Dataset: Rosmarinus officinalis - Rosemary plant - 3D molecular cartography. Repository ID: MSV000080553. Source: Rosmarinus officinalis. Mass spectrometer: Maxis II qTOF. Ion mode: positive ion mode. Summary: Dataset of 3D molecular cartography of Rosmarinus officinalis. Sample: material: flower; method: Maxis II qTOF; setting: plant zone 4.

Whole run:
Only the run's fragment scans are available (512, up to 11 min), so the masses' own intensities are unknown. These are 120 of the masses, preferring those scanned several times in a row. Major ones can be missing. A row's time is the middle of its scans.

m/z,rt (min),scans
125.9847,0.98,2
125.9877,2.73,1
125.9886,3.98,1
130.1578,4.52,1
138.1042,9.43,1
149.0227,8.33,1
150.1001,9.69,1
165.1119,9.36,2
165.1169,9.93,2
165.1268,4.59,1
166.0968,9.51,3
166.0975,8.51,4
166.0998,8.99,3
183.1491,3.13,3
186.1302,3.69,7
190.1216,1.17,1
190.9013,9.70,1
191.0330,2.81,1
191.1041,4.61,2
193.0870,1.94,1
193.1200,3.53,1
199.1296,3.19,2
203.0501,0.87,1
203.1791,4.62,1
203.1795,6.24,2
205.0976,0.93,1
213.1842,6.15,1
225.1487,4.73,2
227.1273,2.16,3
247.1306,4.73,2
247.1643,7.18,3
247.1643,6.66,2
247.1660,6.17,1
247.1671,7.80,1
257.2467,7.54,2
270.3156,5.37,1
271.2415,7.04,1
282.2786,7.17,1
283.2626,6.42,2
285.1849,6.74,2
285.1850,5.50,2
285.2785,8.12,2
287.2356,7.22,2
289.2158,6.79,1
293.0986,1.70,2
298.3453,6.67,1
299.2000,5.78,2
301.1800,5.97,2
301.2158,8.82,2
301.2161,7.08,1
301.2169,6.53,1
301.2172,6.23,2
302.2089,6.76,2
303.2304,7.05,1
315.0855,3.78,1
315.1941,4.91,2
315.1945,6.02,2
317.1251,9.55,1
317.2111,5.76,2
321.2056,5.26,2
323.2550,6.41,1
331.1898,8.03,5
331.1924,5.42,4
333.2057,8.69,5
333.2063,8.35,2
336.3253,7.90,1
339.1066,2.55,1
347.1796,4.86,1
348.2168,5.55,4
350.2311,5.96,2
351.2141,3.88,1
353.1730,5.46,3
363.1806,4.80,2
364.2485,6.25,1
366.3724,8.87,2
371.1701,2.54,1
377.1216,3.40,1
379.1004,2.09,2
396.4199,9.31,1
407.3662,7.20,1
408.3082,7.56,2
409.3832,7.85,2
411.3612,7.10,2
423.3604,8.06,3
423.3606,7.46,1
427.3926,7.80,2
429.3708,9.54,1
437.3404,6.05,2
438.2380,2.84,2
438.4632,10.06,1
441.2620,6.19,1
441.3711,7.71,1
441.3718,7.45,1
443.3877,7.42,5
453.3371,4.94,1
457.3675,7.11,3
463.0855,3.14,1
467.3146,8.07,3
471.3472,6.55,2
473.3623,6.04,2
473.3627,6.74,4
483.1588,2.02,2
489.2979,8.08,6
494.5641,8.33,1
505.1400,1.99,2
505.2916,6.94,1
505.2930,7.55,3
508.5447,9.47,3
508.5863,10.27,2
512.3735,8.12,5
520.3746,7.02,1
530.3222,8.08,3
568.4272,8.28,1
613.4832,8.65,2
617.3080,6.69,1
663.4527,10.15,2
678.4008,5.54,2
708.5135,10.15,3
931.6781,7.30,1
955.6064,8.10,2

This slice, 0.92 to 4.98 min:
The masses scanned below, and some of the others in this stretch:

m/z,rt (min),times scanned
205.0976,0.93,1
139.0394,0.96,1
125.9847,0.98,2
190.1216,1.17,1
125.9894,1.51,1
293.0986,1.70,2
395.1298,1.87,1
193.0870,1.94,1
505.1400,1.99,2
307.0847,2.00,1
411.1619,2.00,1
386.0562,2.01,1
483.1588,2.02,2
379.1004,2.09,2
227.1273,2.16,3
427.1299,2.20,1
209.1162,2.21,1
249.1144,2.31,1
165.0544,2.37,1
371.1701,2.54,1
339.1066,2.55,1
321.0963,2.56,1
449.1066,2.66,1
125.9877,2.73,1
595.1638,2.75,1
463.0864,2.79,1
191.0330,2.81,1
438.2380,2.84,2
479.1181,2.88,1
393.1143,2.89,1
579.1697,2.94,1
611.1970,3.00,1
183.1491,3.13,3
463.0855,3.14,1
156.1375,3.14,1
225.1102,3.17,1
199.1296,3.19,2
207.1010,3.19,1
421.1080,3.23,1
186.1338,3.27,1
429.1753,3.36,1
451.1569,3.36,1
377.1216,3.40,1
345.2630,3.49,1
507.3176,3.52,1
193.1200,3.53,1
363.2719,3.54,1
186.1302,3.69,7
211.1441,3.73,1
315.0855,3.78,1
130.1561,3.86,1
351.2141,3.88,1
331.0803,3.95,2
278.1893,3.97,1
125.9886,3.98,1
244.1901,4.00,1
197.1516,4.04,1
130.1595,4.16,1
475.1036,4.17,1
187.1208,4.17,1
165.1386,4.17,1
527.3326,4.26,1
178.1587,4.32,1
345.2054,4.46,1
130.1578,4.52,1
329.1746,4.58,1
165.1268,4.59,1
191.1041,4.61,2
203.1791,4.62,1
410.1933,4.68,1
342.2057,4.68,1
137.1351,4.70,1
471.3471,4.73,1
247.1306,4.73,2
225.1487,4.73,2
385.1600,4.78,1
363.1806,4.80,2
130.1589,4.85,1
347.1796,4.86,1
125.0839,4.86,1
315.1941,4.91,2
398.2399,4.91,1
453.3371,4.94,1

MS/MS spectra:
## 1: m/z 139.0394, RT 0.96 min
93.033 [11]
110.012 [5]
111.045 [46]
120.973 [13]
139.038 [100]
Composition C7H7O3+; not identified further. A better scan would help confirm this.

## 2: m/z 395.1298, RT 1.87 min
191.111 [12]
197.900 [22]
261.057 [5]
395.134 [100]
Best ion formula, uncertain: C17H24NaO9+. A better scan would help confirm this.

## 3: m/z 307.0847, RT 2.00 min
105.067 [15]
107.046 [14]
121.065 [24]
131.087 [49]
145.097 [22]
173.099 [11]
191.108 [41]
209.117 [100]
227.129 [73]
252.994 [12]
Composition C12H19O7S+; not identified further. A better scan would help confirm this.

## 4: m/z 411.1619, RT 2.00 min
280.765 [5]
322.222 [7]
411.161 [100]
Best ion formula, uncertain: C18H28NaO9+. This ion alone may not settle the call.

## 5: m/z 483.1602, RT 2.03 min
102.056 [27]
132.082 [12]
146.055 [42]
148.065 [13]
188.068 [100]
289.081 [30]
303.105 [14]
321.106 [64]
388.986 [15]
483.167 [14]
Neutral losses: C6H10O5 to 321.106. Small ions: 132.082 C9H10N+, 102.056 C4H8NO2+.

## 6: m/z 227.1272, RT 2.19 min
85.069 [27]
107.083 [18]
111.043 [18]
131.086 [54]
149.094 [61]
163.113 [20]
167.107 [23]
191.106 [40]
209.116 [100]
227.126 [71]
Neutral losses: H2O to 209.116, 2 H2O to 191.106. Small ions: 167.107 C10H15O2+.

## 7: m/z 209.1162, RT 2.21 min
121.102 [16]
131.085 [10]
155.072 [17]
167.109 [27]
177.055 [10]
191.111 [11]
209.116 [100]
Composition C12H17O3+; not identified further. A better scan would help confirm this.

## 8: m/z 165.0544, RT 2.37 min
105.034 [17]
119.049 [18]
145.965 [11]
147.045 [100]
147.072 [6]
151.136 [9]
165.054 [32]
Composition C9H9O3+; not identified further. A better scan would help confirm this.

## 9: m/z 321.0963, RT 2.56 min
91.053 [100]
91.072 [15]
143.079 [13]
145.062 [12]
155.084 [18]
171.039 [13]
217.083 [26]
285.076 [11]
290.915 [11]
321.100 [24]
Neutral losses: 2 H2O to 285.076. Small ions: 171.039 C6H7N2O4+.

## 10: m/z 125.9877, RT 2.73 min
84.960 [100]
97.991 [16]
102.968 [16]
Reads as inorganic or metal-containing ion. Confidence 0.80.

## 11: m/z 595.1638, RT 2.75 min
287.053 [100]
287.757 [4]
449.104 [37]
Best ion formula, uncertain: C27H31O15+. A better scan would help confirm this.

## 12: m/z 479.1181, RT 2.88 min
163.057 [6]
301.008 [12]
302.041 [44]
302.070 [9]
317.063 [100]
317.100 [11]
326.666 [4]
Best ion formula, uncertain: C22H23O12+. A better scan would help confirm this.

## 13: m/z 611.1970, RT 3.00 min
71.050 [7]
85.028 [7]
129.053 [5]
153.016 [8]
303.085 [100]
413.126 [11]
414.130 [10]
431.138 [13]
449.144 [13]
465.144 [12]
C28H34O15, [M+H]+: Hesperidin or an isomer (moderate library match). COc1ccc(C2CC(=O)c3c(O)cc(OC4OC(COC5OC(C)C(O)C(O)C5O)C(O)C(O)C4O)cc3O2)cc1O Could also be Neohesperidin (COc1ccc(C2CC(=O)c3c(O)cc(OC4OC(CO)C(O)C(O)C4OC4OC(C)C(O)C(O)C4O)cc3O2)cc1O). (Phenylpropanoids and polyketides > Flavonoids).
Fragment ions:
- 449.144 C22H25O10+ loss of C6H10O5
- 431.138 C15H27O14+ loss of C13H8O
- 303.085 C16H15O6+
- 85.028 C4H5O2+
- 71.050 C4H7O+

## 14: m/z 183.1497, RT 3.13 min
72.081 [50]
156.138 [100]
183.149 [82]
Ion C10H19N2O+, likely [M+H]+ of C10H18N2O; structure open. Confidence 0.99.
Fragment ions:
- 183.149 C10H19N2O+ precursor
- 156.138 C9H18NO+ loss of HCN
- 72.081 C4H10N+ loss of C6H9NO

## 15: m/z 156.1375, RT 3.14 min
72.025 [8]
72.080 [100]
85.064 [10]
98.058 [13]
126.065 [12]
Ion C9H18NO+, likely [M+H]+ of C9H17NO; structure open. Confidence 0.84.
Fragment ions:
- 85.064 C5H9O+ loss of C4H9N
- 72.080 C4H10N+ loss of C5H8O
Ranked candidates for C9H17NO [M+H]+:
- 3-methyl-1-pyrrolidin-1-ylbutan-1-one, CC(C)CC(=O)N1CCCC1: 0.06
- 2-(1-pyrrolidinyl)-3-pentanone, CCC(=O)C(C)N1CCCC1: 0.05
- other: 0.89

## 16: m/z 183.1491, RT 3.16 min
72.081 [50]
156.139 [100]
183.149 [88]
Ion C10H19N2O+, likely [M+H]+ of C10H18N2O; structure open. Confidence 0.99.
Fragment ions:
- 183.149 C10H19N2O+ precursor
- 156.139 C9H18NO+ loss of HCN
- 72.081 C4H10N+ loss of C6H9NO

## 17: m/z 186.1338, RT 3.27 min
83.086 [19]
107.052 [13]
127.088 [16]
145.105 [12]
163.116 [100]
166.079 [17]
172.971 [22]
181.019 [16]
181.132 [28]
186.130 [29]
Not annotated.

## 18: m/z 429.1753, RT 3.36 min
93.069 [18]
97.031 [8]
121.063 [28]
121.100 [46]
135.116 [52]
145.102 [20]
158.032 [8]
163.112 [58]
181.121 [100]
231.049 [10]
Best ion formula, uncertain: C20H29O10+. A better scan would help confirm this.

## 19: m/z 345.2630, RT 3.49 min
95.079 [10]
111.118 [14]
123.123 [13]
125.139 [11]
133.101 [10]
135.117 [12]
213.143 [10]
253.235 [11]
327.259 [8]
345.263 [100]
Best ion formula, uncertain: C19H37O5+.

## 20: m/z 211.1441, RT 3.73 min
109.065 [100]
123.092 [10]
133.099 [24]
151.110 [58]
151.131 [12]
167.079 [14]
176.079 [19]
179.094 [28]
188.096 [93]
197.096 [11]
Best ion formula, uncertain: C11H19N2O2+. A better scan would help confirm this. Some main peaks are unassigned, so the spectrum may be mixed.

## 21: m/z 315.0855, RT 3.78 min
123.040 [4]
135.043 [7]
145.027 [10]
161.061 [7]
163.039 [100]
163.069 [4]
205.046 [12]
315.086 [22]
Ion C17H15O6+, likely [M+H]+ of C17H14O6; structure open. A better scan would help confirm this. Confidence 0.85.
Fragment ions:
- 315.086 C17H15O6+ precursor
- 163.039 C9H7O3+ loss of C8H8O3

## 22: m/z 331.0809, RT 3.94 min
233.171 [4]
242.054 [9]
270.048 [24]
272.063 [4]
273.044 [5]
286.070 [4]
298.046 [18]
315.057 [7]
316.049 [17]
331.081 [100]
Composition C17H15O7+; not identified further.

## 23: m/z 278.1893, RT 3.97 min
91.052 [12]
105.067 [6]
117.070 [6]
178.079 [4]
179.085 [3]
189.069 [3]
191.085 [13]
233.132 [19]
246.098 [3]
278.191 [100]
Composition C20H24N+; not identified further. A better scan would help confirm this. Confidence 0.98.
Fragment ions:
- 278.191 C20H24N+ precursor
- 233.132 C18H17+ loss of C2H7N
- 191.085 C15H11+ loss of C5H13N
- 179.085 C14H11+ loss of C6H13N
- 117.070 C9H9+ loss of C11H15N

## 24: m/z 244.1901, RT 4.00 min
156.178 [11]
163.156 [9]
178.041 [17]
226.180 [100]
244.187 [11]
Ion C13H26NO3+, likely [M+H]+ of C13H25NO3; structure open. Confidence 0.90.
Fragment ions:
- 226.180 C13H24NO2+ loss of H2O

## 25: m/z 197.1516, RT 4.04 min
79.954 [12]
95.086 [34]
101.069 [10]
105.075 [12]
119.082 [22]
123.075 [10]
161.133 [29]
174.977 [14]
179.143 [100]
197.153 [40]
Unassigned.

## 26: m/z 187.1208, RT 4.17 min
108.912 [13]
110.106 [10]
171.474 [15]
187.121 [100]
Best ion formula, uncertain: C10H16N2Na+. This ion alone may not settle the call.

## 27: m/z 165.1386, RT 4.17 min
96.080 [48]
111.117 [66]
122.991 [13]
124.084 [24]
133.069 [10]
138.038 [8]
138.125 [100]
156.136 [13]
Best ion formula, uncertain: C10H17N2+. A better scan would help confirm this. Some main peaks are unassigned, so the spectrum may be mixed.

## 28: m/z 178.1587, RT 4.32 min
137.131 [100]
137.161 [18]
Composition C12H20N+; not identified further. This ion alone may not settle the call. Some main peaks are unassigned, so the spectrum may be mixed.

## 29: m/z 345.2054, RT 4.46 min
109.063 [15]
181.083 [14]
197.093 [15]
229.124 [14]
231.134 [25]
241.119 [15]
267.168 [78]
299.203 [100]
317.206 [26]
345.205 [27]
Ion C21H29O4+, likely [M+H]+ of C21H28O4; structure open. Some main peaks are unassigned, so the spectrum may be mixed.

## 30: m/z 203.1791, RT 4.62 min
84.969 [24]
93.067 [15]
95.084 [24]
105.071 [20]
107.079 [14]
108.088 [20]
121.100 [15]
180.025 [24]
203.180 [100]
Best ion formula, uncertain: C15H23+.

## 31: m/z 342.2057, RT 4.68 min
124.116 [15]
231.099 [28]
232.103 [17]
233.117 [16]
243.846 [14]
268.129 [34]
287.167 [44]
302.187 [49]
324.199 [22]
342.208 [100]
Best ion formula, uncertain: C21H28NO3+.

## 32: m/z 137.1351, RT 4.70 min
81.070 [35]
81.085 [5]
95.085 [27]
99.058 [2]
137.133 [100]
Not annotated.

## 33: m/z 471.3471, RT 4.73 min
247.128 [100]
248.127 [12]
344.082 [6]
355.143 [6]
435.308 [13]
Composition C30H47O4+; not identified further. A better scan would help confirm this. Some main peaks are unassigned, so the spectrum may be mixed.

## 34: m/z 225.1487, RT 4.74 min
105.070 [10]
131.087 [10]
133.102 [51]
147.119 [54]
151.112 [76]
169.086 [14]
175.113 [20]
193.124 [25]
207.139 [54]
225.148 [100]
Ion C13H21O3+, likely [M+H]+ of C13H20O3; structure open. Confidence 0.92.
Fragment ions:
- 225.148 C13H21O3+ precursor
- 207.139 C13H19O2+ loss of H2O
- 175.113 C12H15O+
- 169.086 C9H13O3+ loss of C4H8
- 151.112 C10H15O+ loss of C3H6O2
- 133.102 C10H13+ loss of C3H8O3
- 105.070 C8H9+ loss of C5H12O3
Ranked candidates for C13H20O3 [M+H]+:
- Methyl jasmonate, CCC=CCC1C(=O)CCC1CC(=O)OC: 0.42
- other: 0.58

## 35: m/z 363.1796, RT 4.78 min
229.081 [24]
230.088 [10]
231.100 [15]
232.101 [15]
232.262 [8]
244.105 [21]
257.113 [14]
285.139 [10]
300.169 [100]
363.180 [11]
Composition C20H27O6+; not identified further. A better scan would help confirm this.

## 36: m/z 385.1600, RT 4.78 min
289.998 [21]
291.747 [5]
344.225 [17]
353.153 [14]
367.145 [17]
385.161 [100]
Best ion formula, uncertain: C20H26NaO6+. A better scan would help confirm this.

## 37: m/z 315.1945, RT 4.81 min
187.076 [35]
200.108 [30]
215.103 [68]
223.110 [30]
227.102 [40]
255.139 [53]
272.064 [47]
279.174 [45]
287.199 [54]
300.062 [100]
Ion C20H27O3+, likely [M+H]+ of C20H26O3; structure open.

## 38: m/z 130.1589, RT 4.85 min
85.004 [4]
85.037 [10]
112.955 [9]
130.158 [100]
Composition C8H20N+; not identified further.

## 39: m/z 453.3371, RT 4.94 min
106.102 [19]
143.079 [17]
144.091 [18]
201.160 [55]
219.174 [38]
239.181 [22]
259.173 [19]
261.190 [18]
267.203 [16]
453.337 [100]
Composition C30H45O3+; not identified further. A better scan would help confirm this. Some main peaks are unassigned, so the spectrum may be mixed.

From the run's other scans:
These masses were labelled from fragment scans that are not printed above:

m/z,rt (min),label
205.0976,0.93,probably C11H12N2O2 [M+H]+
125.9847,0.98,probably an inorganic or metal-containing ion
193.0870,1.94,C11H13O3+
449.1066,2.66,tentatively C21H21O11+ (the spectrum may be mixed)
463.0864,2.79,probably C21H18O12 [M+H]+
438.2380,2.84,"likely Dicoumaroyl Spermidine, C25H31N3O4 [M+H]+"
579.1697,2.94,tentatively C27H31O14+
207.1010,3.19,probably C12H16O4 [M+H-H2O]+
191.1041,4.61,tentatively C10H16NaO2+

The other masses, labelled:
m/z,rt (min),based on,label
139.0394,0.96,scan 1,probably C7H7O3+
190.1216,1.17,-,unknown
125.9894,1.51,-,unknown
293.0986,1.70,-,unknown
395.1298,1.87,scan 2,tentatively C17H24NaO9+
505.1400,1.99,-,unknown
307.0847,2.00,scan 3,probably C12H19O7S+
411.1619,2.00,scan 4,tentatively C18H28NaO9+
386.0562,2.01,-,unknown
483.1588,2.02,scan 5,unknown
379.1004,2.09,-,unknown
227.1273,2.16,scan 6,unknown
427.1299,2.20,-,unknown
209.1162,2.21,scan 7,probably C12H17O3+
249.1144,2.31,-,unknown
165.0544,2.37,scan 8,probably C9H9O3+
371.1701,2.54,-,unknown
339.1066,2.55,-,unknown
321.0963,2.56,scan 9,unknown
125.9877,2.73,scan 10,probably an inorganic or metal-containing ion
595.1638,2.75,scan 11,tentatively C27H31O15+
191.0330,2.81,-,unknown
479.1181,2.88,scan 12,tentatively C22H23O12+
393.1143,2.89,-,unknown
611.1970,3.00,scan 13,"tentatively Hesperidin or an isomer, C28H34O15 [M+H]+"
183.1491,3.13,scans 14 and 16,probably C10H18N2O [M+H]+
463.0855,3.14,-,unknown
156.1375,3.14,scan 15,probably C9H17NO [M+H]+
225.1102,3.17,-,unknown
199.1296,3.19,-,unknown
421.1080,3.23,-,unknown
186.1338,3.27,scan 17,unknown
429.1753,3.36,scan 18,tentatively C20H29O10+
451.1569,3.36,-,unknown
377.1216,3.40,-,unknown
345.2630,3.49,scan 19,tentatively C19H37O5+
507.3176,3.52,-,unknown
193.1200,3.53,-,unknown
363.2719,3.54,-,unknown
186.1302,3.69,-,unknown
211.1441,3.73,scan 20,tentatively C11H19N2O2+ (the spectrum may be mixed)
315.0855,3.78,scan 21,probably C17H14O6 [M+H]+
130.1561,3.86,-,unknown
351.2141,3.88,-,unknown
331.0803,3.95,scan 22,probably C17H15O7+
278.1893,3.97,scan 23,probably C20H24N+
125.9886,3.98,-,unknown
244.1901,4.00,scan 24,probably C13H25NO3 [M+H]+
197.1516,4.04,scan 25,unknown
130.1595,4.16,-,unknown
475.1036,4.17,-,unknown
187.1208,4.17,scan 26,tentatively C10H16N2Na+
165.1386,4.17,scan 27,tentatively C10H17N2+ (the spectrum may be mixed)
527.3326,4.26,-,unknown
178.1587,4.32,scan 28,probably C12H20N+ (the spectrum may be mixed)
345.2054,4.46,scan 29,probably C21H28O4 [M+H]+ (the spectrum may be mixed)
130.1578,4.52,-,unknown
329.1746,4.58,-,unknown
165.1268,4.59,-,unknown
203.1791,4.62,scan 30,tentatively C15H23+
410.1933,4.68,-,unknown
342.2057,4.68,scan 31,tentatively C21H28NO3+
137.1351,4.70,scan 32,unknown
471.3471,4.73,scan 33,probably C30H47O4+ (the spectrum may be mixed)
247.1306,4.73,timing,probably [M+Na]+ of the molecule that gives 225.1487 (C13H20O3)
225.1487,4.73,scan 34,probably C13H20O3 [M+H]+
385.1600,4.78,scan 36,tentatively C20H26NaO6+
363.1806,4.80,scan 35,probably C20H27O6+
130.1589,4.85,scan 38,probably C8H20N+
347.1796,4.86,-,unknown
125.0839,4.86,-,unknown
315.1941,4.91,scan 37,probably C20H26O3 [M+H]+
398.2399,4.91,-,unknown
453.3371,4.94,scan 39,probably C30H45O3+ (the spectrum may be mixed)

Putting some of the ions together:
- At 4.73 min, 2 masses probably come from one molecule, C13H20O3: 225.1487 [M+H]+ and 247.1306 [M+Na]+.